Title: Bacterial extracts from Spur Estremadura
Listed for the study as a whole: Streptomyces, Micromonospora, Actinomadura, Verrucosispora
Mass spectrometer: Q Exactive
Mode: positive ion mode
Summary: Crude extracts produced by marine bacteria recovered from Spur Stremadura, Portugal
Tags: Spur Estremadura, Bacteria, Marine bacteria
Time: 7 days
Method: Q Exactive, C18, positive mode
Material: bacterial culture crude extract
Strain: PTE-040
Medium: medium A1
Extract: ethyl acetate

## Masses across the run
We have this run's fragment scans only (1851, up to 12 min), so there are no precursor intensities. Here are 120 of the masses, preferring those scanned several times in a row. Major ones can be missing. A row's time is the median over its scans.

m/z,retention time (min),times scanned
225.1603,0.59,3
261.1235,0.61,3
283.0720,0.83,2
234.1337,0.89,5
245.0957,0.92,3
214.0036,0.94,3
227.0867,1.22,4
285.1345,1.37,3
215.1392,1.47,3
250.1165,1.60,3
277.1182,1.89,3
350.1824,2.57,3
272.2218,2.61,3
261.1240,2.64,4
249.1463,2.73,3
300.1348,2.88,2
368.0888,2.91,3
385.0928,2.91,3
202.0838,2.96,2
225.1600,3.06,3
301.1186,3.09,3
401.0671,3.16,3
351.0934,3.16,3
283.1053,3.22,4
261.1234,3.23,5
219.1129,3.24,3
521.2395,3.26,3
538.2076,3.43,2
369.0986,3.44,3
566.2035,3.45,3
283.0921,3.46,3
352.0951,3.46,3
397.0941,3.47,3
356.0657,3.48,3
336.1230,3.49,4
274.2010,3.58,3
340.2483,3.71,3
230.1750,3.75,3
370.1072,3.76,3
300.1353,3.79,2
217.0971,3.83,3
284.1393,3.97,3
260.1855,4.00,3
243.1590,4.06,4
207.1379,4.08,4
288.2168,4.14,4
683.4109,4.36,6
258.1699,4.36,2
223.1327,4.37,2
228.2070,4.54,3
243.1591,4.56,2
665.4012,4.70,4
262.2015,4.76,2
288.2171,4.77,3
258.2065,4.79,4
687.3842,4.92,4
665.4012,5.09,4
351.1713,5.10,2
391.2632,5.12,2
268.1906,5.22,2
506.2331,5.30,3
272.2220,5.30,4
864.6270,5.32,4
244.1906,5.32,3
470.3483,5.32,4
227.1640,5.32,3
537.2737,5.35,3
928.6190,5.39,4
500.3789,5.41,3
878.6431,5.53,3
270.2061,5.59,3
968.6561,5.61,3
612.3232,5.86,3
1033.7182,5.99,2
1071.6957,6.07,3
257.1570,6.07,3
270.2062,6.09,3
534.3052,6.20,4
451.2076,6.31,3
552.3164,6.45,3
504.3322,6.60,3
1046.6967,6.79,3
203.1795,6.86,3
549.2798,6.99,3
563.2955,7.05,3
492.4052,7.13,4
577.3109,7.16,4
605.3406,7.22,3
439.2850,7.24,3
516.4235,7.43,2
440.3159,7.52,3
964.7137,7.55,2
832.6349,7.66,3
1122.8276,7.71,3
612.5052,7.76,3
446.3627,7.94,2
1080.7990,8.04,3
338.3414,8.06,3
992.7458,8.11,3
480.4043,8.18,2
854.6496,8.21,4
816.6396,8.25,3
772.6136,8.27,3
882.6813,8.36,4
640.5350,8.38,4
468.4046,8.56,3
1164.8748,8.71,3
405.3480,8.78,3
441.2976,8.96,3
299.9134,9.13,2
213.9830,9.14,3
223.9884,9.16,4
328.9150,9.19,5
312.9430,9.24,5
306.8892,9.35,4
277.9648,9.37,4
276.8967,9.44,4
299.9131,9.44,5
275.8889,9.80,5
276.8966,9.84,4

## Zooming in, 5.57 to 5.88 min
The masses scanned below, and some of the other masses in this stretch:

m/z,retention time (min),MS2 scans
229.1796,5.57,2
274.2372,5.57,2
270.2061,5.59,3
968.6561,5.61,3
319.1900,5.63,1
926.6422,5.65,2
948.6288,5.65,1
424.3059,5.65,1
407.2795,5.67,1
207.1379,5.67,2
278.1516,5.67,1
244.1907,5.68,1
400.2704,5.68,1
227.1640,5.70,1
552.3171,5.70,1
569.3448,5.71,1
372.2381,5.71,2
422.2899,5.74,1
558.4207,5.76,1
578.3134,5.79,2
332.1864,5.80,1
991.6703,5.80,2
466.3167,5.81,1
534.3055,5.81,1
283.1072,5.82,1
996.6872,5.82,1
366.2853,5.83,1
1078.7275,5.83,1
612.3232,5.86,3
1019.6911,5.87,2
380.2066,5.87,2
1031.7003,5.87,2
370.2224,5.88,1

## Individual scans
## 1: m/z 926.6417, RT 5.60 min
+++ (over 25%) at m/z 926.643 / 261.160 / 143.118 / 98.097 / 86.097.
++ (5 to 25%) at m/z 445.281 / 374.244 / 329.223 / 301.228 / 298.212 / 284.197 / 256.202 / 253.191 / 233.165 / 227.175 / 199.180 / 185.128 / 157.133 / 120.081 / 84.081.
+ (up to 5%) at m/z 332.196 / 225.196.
Low-mass fragments fit 157.133 C8H17N2O+, 143.118 C7H15N2O+, 120.081 C8H10N+, 98.097 C6H12N+, 86.097 C5H12N+, 84.081 C5H10N+. Possible markers: 86.097 (leucine or isoleucine immonium).

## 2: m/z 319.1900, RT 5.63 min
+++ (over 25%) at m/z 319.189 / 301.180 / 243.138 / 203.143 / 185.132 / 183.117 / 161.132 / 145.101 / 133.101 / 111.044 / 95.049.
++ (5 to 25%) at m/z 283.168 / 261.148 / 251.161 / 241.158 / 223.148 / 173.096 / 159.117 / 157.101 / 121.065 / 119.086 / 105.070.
Composition C19H27O4+; not identified further. Estimated probability 0.99.
Ranked candidates: CC12CCC3C(CC(=O)C4CC(O)C(O)CC43C)C1CCC(=O)O2 as [M+H-H2O]+ 0.09 | CC12CCC3C(CCC4C(=O)C(=O)CCC43C)C1CCC(=O)O2 as [M+H]+ 0.09 | CC12CCC3C(CC(O)C4=CC(=O)CCC43C)C1CCC(=O)O2 as [M+H]+ 0.08 | CC12CCC3C(CCC45OC4C(=O)CCC35C)C1CCC(=O)O2 as [M+H]+ (in silico) 0.05 | none of these 0.69
Peak formulas, by exact mass: 95.049 C6H7O+ | 105.070 C8H9+ | 111.044 C6H7O2+ | 119.086 C9H11+ | 121.065 C8H9O+ | 133.101 C10H13+ | 145.101 C11H13+ | 157.101 C12H13+ | 159.117 C12H15+ | 161.132 C12H17+ | 173.096 C12H13O+ | 183.117 C14H15+ | 185.132 C14H17+ | 203.143 C14H19O+ | 223.148 C17H19+ | 241.158 C17H21O+ loss of C2H6O3 | 243.138 C16H19O2+ loss of C3H8O2 | 261.148 C16H21O3+ loss of C3H6O | 283.168 C19H23O2+ loss of 2 H2O | 301.180 C19H25O3+ loss of H2O | 319.189 C19H27O4+ (precursor)

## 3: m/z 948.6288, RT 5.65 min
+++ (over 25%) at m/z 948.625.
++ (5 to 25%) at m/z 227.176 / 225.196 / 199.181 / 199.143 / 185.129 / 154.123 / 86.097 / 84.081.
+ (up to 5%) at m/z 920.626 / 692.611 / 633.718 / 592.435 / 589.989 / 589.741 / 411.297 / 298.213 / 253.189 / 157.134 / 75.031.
Low-mass fragments fit 157.134 C8H17N2O+, 154.123 C9H16NO+, 86.097 C5H12N+, 84.081 C5H10N+. Possible markers: 86.097 (leucine or isoleucine immonium), 84.081 (lysine or pipecolate immonium).

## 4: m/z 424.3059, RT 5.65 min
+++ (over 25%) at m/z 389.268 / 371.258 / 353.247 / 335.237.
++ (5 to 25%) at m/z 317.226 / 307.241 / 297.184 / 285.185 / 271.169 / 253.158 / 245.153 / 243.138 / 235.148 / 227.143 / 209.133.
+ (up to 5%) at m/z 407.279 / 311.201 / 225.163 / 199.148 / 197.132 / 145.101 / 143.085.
[M+NH4]+ of C24H38O5; best candidate, uncertain: 7-Ketodeoxycholic acid, CC(CCC(=O)O)C1CCC2C3C(=O)CC4CC(O)CCC4(C)C3CC(O)C12C. Estimated probability 0.66. Likely class: Steroids and steroid derivatives.
Ranked candidates for C24H38O5 [M+NH4]+: 7-Ketodeoxycholic acid, CC(CCC(=O)O)C1CCC2C3C(=O)CC4CC(O)CCC4(C)C3CC(O)C12C 0.66 | none of these 0.34
Peak formulas, by exact mass: 145.101 C11H13+ | 209.133 C16H17+ | 225.163 C17H21+ | 227.143 C16H19O+ | 307.241 C23H31+ | 335.237 C24H31O+ | 353.247 C24H33O2+ | 371.258 C24H35O3+ loss of 2 H2O + NH3 | 389.268 C24H37O4+ loss of H2O + NH3 | 407.279 C24H39O5+ loss of NH3

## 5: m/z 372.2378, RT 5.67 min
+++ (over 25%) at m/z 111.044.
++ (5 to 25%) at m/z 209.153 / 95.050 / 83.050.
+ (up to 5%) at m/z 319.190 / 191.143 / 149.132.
Likely formula C19H30O6 ([M+NH4]+, ion C19H34NO6+). Estimated probability 0.98.
Peak formulas, by exact mass: 83.050 C5H7O+ | 95.050 C6H7O+ | 111.044 C6H7O2+ | 209.153 C13H21O2+ | 319.190 C19H27O4+ loss of 2 H2O + NH3

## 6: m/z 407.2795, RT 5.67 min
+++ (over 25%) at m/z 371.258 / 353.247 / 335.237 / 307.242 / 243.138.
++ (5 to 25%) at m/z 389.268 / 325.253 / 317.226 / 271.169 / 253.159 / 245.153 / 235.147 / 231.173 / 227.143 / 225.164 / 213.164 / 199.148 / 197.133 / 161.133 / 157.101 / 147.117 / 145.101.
Appears at about the same time as scan 4, and together they fit one molecule, C24H38O5, as [M+NH4]+ there and [M+H]+ here. Going by this scan only: 3-alpha-7-beta-12-keto, C24H38O5, [M+H]+, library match (level 2). SMILES CC(CCC(=O)O)C1CCC2C3C(O)CC4CC(O)CCC4(C)C3CC(=O)C12C A positional isomer or stereoisomer could give the same spectrum. (Lipids and lipid-like molecules / Steroids and steroid derivatives).
Peak formulas, by exact mass: 145.101 C11H13+ | 147.117 C11H15+ | 157.101 C12H13+ | 161.133 C12H17+ | 197.133 C15H17+ | 199.148 C15H19+ | 213.164 C16H21+ | 245.153 C16H21O2+ | 307.242 C23H31+ | 317.226 C24H29+ | 325.253 C23H33O+ | 335.237 C24H31O+ | 353.247 C24H33O2+ loss of 3 H2O | 371.258 C24H35O3+ loss of 2 H2O | 389.268 C24H37O4+ loss of H2O

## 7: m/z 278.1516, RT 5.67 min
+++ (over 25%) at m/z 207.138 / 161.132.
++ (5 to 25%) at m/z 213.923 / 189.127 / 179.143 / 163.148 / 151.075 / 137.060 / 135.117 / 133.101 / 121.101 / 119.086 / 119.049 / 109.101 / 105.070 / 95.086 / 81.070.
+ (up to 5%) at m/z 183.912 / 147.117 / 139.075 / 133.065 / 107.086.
Low-mass fragments fit 163.148 C12H19+, 161.132 C12H17+, 135.117 C10H15+, 133.101 C10H13+, 121.101 C9H13+, 119.086 C9H11+, 109.101 C8H13+, 105.070 C8H9+, 95.086 C7H11+, 81.070 C6H9+. Candidate ion formulas, none certain: C12H25NO4P+, score 0.38.

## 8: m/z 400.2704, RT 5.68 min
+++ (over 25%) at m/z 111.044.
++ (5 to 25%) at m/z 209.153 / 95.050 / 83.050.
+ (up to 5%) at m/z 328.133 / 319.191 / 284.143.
Likely formula C22H30N4O2 ([M+NH4]+, ion C22H34N5O2+). This ion alone may not settle the call. Estimated probability 0.79.
Peak formulas, by exact mass: 83.050 C5H7O+ | 95.050 C6H7O+ | 111.044 C6H7O2+ | 209.153 C13H21O2+ | 319.191 C20H23N4+

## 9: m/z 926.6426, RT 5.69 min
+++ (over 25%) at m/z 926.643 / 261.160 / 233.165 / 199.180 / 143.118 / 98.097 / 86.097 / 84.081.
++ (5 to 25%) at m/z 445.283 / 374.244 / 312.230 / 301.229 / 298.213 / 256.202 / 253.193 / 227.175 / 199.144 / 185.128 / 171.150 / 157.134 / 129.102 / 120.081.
Low-mass fragments fit 157.134 C8H17N2O+, 143.118 C7H15N2O+, 129.102 C6H13N2O+, 120.081 C8H10N+, 98.097 C6H12N+, 86.097 C5H12N+, 84.081 C5H10N+. Possible markers: 120.081 (phenylalanine immonium), 86.097 (leucine or isoleucine immonium), 84.081 (lysine or pipecolate immonium).

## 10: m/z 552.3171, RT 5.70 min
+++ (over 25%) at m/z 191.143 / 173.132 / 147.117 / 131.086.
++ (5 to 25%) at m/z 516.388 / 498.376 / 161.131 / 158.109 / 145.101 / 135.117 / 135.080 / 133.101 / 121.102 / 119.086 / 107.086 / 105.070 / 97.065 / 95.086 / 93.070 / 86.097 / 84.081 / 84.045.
Candidate ion formulas, none certain: C29H46NO9+, score 0.73. Under C29H46NO9+: peaks explained: 191.143 C13H19O+, 173.132 C13H17+, 147.117 C11H15+, 145.101 C11H13+, 135.117 C10H15+, 135.080 C9H11O+, 133.101 C10H13+, 131.086 C10H11+, 121.102 C9H13+, 119.086 C9H11+, 107.086 C8H11+, 105.070 C8H9+, 97.065 C6H9O+, 95.086 C7H11+, 93.070 C7H9+.

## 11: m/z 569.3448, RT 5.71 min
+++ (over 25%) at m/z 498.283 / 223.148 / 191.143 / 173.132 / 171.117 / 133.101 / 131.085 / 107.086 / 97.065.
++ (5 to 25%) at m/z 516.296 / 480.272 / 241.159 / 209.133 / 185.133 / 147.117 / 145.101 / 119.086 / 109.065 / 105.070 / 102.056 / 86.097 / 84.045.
Low-mass fragments fit 173.132 C13H17+, 171.117 C13H15+, 147.117 C11H15+, 145.101 C11H13+, 133.101 C10H13+, 131.085 C10H11+, 119.086 C9H11+, 109.065 C7H9O+, 107.086 C8H11+, 105.070 C8H9+, 97.065 C6H9O+, 86.097 C5H12N+, 84.045 C4H6NO+. Possible markers: 86.097 (leucine or isoleucine immonium), 84.045 (glutamate or glutamine fragment).

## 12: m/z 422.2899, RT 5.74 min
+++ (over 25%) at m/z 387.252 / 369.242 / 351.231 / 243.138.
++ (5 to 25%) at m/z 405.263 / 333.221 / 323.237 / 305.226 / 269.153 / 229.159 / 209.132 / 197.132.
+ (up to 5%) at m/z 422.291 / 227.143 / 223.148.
Tentatively 3a-7,12-diketo-cholanic-acid, CC(CCC(=O)O)C1CCC2C3C(=O)CC4CC(O)CCC4(C)C3CC(=O)C12C or a related isomer (C24H36O5, [M+NH4]+). Estimated probability 0.70. Likely class: Steroids and steroid derivatives.
Ranked candidates for C24H36O5 [M+NH4]+: 3a-7,12-diketo-cholanic-acid, CC(CCC(=O)O)C1CCC2C3C(=O)CC4CC(O)CCC4(C)C3CC(=O)C12C 0.46 | none of these 0.54
Peak formulas, by exact mass: 197.132 C15H17+ | 209.132 C16H17+ | 223.148 C17H19+ | 229.159 C16H21O+ | 305.226 C23H29+ | 323.237 C23H31O+ | 333.221 C24H29O+ | 351.231 C24H31O2+ | 369.242 C24H33O3+ loss of 2 H2O + NH3 | 387.252 C24H35O4+ loss of H2O + NH3 | 405.263 C24H37O5+ loss of NH3 | 422.291 C24H40NO5+ (precursor)

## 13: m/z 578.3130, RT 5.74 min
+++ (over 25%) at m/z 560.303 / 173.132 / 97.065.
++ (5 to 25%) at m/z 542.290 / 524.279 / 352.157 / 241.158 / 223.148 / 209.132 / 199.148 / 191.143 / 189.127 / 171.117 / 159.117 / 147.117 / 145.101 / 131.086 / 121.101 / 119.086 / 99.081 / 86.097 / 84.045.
Precursor loses H2O to 560.303. Low-mass fragments fit 173.132 C13H17+, 171.117 C13H15+, 159.117 C12H15+, 147.117 C11H15+, 145.101 C11H13+, 131.086 C10H11+, 121.101 C9H13+, 119.086 C9H11+, 99.081 C6H11O+, 97.065 C6H9O+, 86.097 C5H12N+, 84.045 C4H6NO+. Candidate ion formulas, none certain: C29H49NNaO7S+, score 0.40; C31H48NO7S+, score 0.09.

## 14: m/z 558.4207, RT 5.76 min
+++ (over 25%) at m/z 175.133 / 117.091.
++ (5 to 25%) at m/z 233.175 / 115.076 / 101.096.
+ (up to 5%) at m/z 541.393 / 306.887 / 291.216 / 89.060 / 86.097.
[M+NH4]+ of C27H56O10; best candidate, uncertain: PPG (9), CC(O)COC(C)COC(C)COC(C)COC(C)COC(C)COC(C)COC(C)COC(C)CO. Estimated probability 0.66. Likely class: Organooxygen compounds.
Ranked candidates for C27H56O10 [M+NH4]+: PPG (9), CC(O)COC(C)COC(C)COC(C)COC(C)COC(C)COC(C)COC(C)COC(C)CO 0.66 | none of these 0.34
Peak formulas, by exact mass: 89.060 C4H9O2+ | 101.096 C6H13O+ | 115.076 C6H11O2+ | 117.091 C6H13O2+ | 175.133 C9H19O3+ | 233.175 C12H25O4+

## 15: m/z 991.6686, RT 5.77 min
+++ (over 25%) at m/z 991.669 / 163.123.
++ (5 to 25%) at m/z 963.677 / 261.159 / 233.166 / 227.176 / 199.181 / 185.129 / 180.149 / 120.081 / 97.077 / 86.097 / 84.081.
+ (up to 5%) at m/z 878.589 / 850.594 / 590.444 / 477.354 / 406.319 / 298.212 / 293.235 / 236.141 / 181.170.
Low-mass fragments fit 163.123 C10H15N2+, 120.081 C8H10N+, 97.077 C5H9N2+, 86.097 C5H12N+. Possible markers: 120.081 (phenylalanine immonium), 86.097 (leucine or isoleucine immonium).

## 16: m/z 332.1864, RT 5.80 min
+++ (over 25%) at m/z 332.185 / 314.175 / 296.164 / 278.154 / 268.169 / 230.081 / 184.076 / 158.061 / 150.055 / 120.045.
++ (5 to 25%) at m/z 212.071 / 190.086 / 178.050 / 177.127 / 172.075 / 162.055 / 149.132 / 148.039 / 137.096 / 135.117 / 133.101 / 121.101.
Tentative composition C19H26NO4+. Estimated probability 0.84.
Peak formulas, by exact mass: 120.045 C7H6NO+ | 121.101 C9H13+ | 133.101 C10H13+ | 135.117 C10H15+ | 137.096 C9H13O+ | 148.039 C8H6NO2+ | 149.132 C11H17+ | 150.055 C8H8NO2+ | 158.061 C10H8NO+ | 162.055 C9H8NO2+ | 172.075 C11H10NO+ | 177.127 C12H17O+ | 178.050 C9H8NO3+ | 184.076 C12H10NO+ | 190.086 C11H12NO2+ | 230.081 C13H12NO3+ | 268.169 C18H22NO+ loss of CH2O2 + H2O | 278.154 C19H20NO+ loss of 3 H2O | 296.164 C19H22NO2+ loss of 2 H2O | 314.175 C19H24NO3+ loss of H2O | 332.185 C19H26NO4+ (precursor)

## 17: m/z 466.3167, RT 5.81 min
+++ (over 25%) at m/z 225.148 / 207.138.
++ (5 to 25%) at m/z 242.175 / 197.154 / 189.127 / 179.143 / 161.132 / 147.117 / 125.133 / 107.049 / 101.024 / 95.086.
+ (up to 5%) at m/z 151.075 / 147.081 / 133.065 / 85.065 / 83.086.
Tentative composition C26H44NO6+. This ion alone may not settle the call. Estimated probability 0.66.
Peak formulas, by exact mass: 95.086 C7H11+ | 101.024 C4H5O3+ | 107.049 C7H7O+ | 125.133 C9H17+ | 147.117 C11H15+ | 151.075 C9H11O2+ | 161.132 C12H17+ | 179.143 C12H19O+ | 189.127 C13H17O+ | 197.154 C12H21O2+ | 207.138 C13H19O2+ | 225.148 C13H21O3+ | 242.175 C13H24NO3+

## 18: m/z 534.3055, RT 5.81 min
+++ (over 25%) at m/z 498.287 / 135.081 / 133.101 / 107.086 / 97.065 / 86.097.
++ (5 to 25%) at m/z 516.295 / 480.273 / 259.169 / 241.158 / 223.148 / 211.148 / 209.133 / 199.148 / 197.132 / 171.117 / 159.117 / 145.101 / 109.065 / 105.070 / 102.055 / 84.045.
Tentative composition C29H44NO8+. Estimated probability 0.81.
Peak formulas, by exact mass: 84.045 C4H6NO+ | 86.097 C5H12N+ | 97.065 C6H9O+ | 102.055 C4H8NO2+ | 105.070 C8H9+ | 107.086 C8H11+ | 109.065 C7H9O+ | 133.101 C10H13+ | 135.081 C9H11O+ | 145.101 C11H13+ | 159.117 C12H15+ | 171.117 C13H15+ | 197.132 C15H17+ | 199.148 C15H19+ | 209.133 C16H17+ | 211.148 C16H19+ | 223.148 C17H19+ | 241.158 C17H21O+ | 259.169 C17H23O2+ | 480.273 C29H38NO5+ loss of 3 H2O | 516.295 C29H42NO7+ loss of H2O

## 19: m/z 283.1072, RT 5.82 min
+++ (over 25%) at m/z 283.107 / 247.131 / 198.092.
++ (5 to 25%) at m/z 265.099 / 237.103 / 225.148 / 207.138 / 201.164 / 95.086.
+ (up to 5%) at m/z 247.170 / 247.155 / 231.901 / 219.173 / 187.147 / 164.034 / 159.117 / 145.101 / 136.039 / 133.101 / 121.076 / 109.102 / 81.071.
Precursor loses HCl to 247.131. Low-mass fragments fit 145.101 C11H13+, 133.101 C10H13+, 121.076 C7H9N2+, 109.102 C8H13+, 95.086 C7H11+.

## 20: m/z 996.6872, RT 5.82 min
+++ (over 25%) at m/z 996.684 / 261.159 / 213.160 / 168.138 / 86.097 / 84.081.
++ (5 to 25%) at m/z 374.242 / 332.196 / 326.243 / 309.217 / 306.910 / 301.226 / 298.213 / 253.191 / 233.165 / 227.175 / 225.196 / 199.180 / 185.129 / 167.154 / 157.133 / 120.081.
Low-mass fragments fit 168.138 C10H18NO+, 167.154 C10H19N2+, 157.133 C8H17N2O+, 120.081 C8H10N+, 86.097 C5H12N+, 84.081 C5H10N+. Possible markers: 86.097 (leucine or isoleucine immonium), 84.081 (lysine or pipecolate immonium).

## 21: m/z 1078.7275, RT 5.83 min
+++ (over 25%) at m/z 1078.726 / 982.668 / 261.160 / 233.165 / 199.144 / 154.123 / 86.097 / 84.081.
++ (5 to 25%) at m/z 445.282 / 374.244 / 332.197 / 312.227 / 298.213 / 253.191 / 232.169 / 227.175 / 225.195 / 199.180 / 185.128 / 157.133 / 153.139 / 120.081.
Low-mass fragments fit 157.133 C8H17N2O+, 154.123 C9H16NO+, 153.139 C9H17N2+, 120.081 C8H10N+, 86.097 C5H12N+. Possible markers: 120.081 (phenylalanine immonium), 86.097 (leucine or isoleucine immonium).

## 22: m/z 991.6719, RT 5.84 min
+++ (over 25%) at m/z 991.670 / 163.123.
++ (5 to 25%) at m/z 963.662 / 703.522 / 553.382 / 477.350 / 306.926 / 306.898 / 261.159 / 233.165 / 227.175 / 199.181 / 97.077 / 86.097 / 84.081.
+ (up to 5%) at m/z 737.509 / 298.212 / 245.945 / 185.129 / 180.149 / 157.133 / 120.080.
Low-mass fragments fit 163.123 C10H15N2+, 157.133 C8H17N2O+, 120.080 C8H10N+, 84.081 C5H10N+. Possible markers: 84.081 (lysine or pipecolate immonium).

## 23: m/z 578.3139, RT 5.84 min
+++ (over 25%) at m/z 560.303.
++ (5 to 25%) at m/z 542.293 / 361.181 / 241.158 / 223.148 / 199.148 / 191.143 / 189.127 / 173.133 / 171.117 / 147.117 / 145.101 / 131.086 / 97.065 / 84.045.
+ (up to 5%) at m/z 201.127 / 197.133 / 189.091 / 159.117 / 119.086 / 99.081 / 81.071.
Precursor loses H2O to 560.303. Low-mass fragments fit 173.133 C13H17+, 171.117 C13H15+, 147.117 C11H15+, 145.101 C11H13+, 131.086 C10H11+, 97.065 C6H9O+, 84.045 C4H6NO+. Candidate ion formulas, none certain: C31H48NO7S+, score 0.28.

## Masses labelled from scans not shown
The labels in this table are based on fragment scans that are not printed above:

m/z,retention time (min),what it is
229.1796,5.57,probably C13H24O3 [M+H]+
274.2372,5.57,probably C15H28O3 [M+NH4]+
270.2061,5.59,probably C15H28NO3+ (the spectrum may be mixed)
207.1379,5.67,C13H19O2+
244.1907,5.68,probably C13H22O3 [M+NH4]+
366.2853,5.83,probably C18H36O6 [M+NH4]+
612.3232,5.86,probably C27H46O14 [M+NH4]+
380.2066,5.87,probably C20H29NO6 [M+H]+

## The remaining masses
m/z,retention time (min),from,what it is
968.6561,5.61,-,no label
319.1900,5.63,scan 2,C19H27O4+
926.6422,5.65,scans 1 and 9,no label
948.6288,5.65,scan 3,no label
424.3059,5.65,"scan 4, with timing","tentatively 7-Ketodeoxycholic acid, C24H38O5 [M+NH4]+, though it may just be [M+NH4]+ of the molecule that gives 407.2795 (putatively 3-alpha-7-beta-12-keto)"
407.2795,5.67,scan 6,"putatively 3-alpha-7-beta-12-keto, C24H38O5 [M+H]+"
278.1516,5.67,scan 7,no label
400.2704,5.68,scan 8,probably C22H30N4O2 [M+NH4]+
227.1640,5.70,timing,probably [M+H]+ of the molecule that gives 244.1907 (C13H22O3)
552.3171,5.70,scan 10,no label
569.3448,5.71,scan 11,no label
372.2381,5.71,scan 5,probably C19H30O6 [M+NH4]+
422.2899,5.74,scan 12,"tentatively 3a-7,12-diketo-cholanic-acid or an isomer, C24H36O5 [M+NH4]+"
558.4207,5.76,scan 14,"tentatively PPG (9), C27H56O10 [M+NH4]+, usually a lab contaminant"
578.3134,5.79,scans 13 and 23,no label
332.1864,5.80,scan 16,tentatively C19H26NO4+
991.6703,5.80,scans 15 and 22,no label
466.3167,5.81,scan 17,tentatively C26H44NO6+
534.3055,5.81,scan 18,tentatively C29H44NO8+
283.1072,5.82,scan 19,no label
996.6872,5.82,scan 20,no label
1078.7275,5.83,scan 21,no label
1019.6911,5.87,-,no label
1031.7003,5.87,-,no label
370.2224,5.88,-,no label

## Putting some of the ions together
- At 5.68 min, 2 masses probably come from one molecule, C13H22O3: 244.1907 [M+NH4]+ and 227.1640 [M+H]+.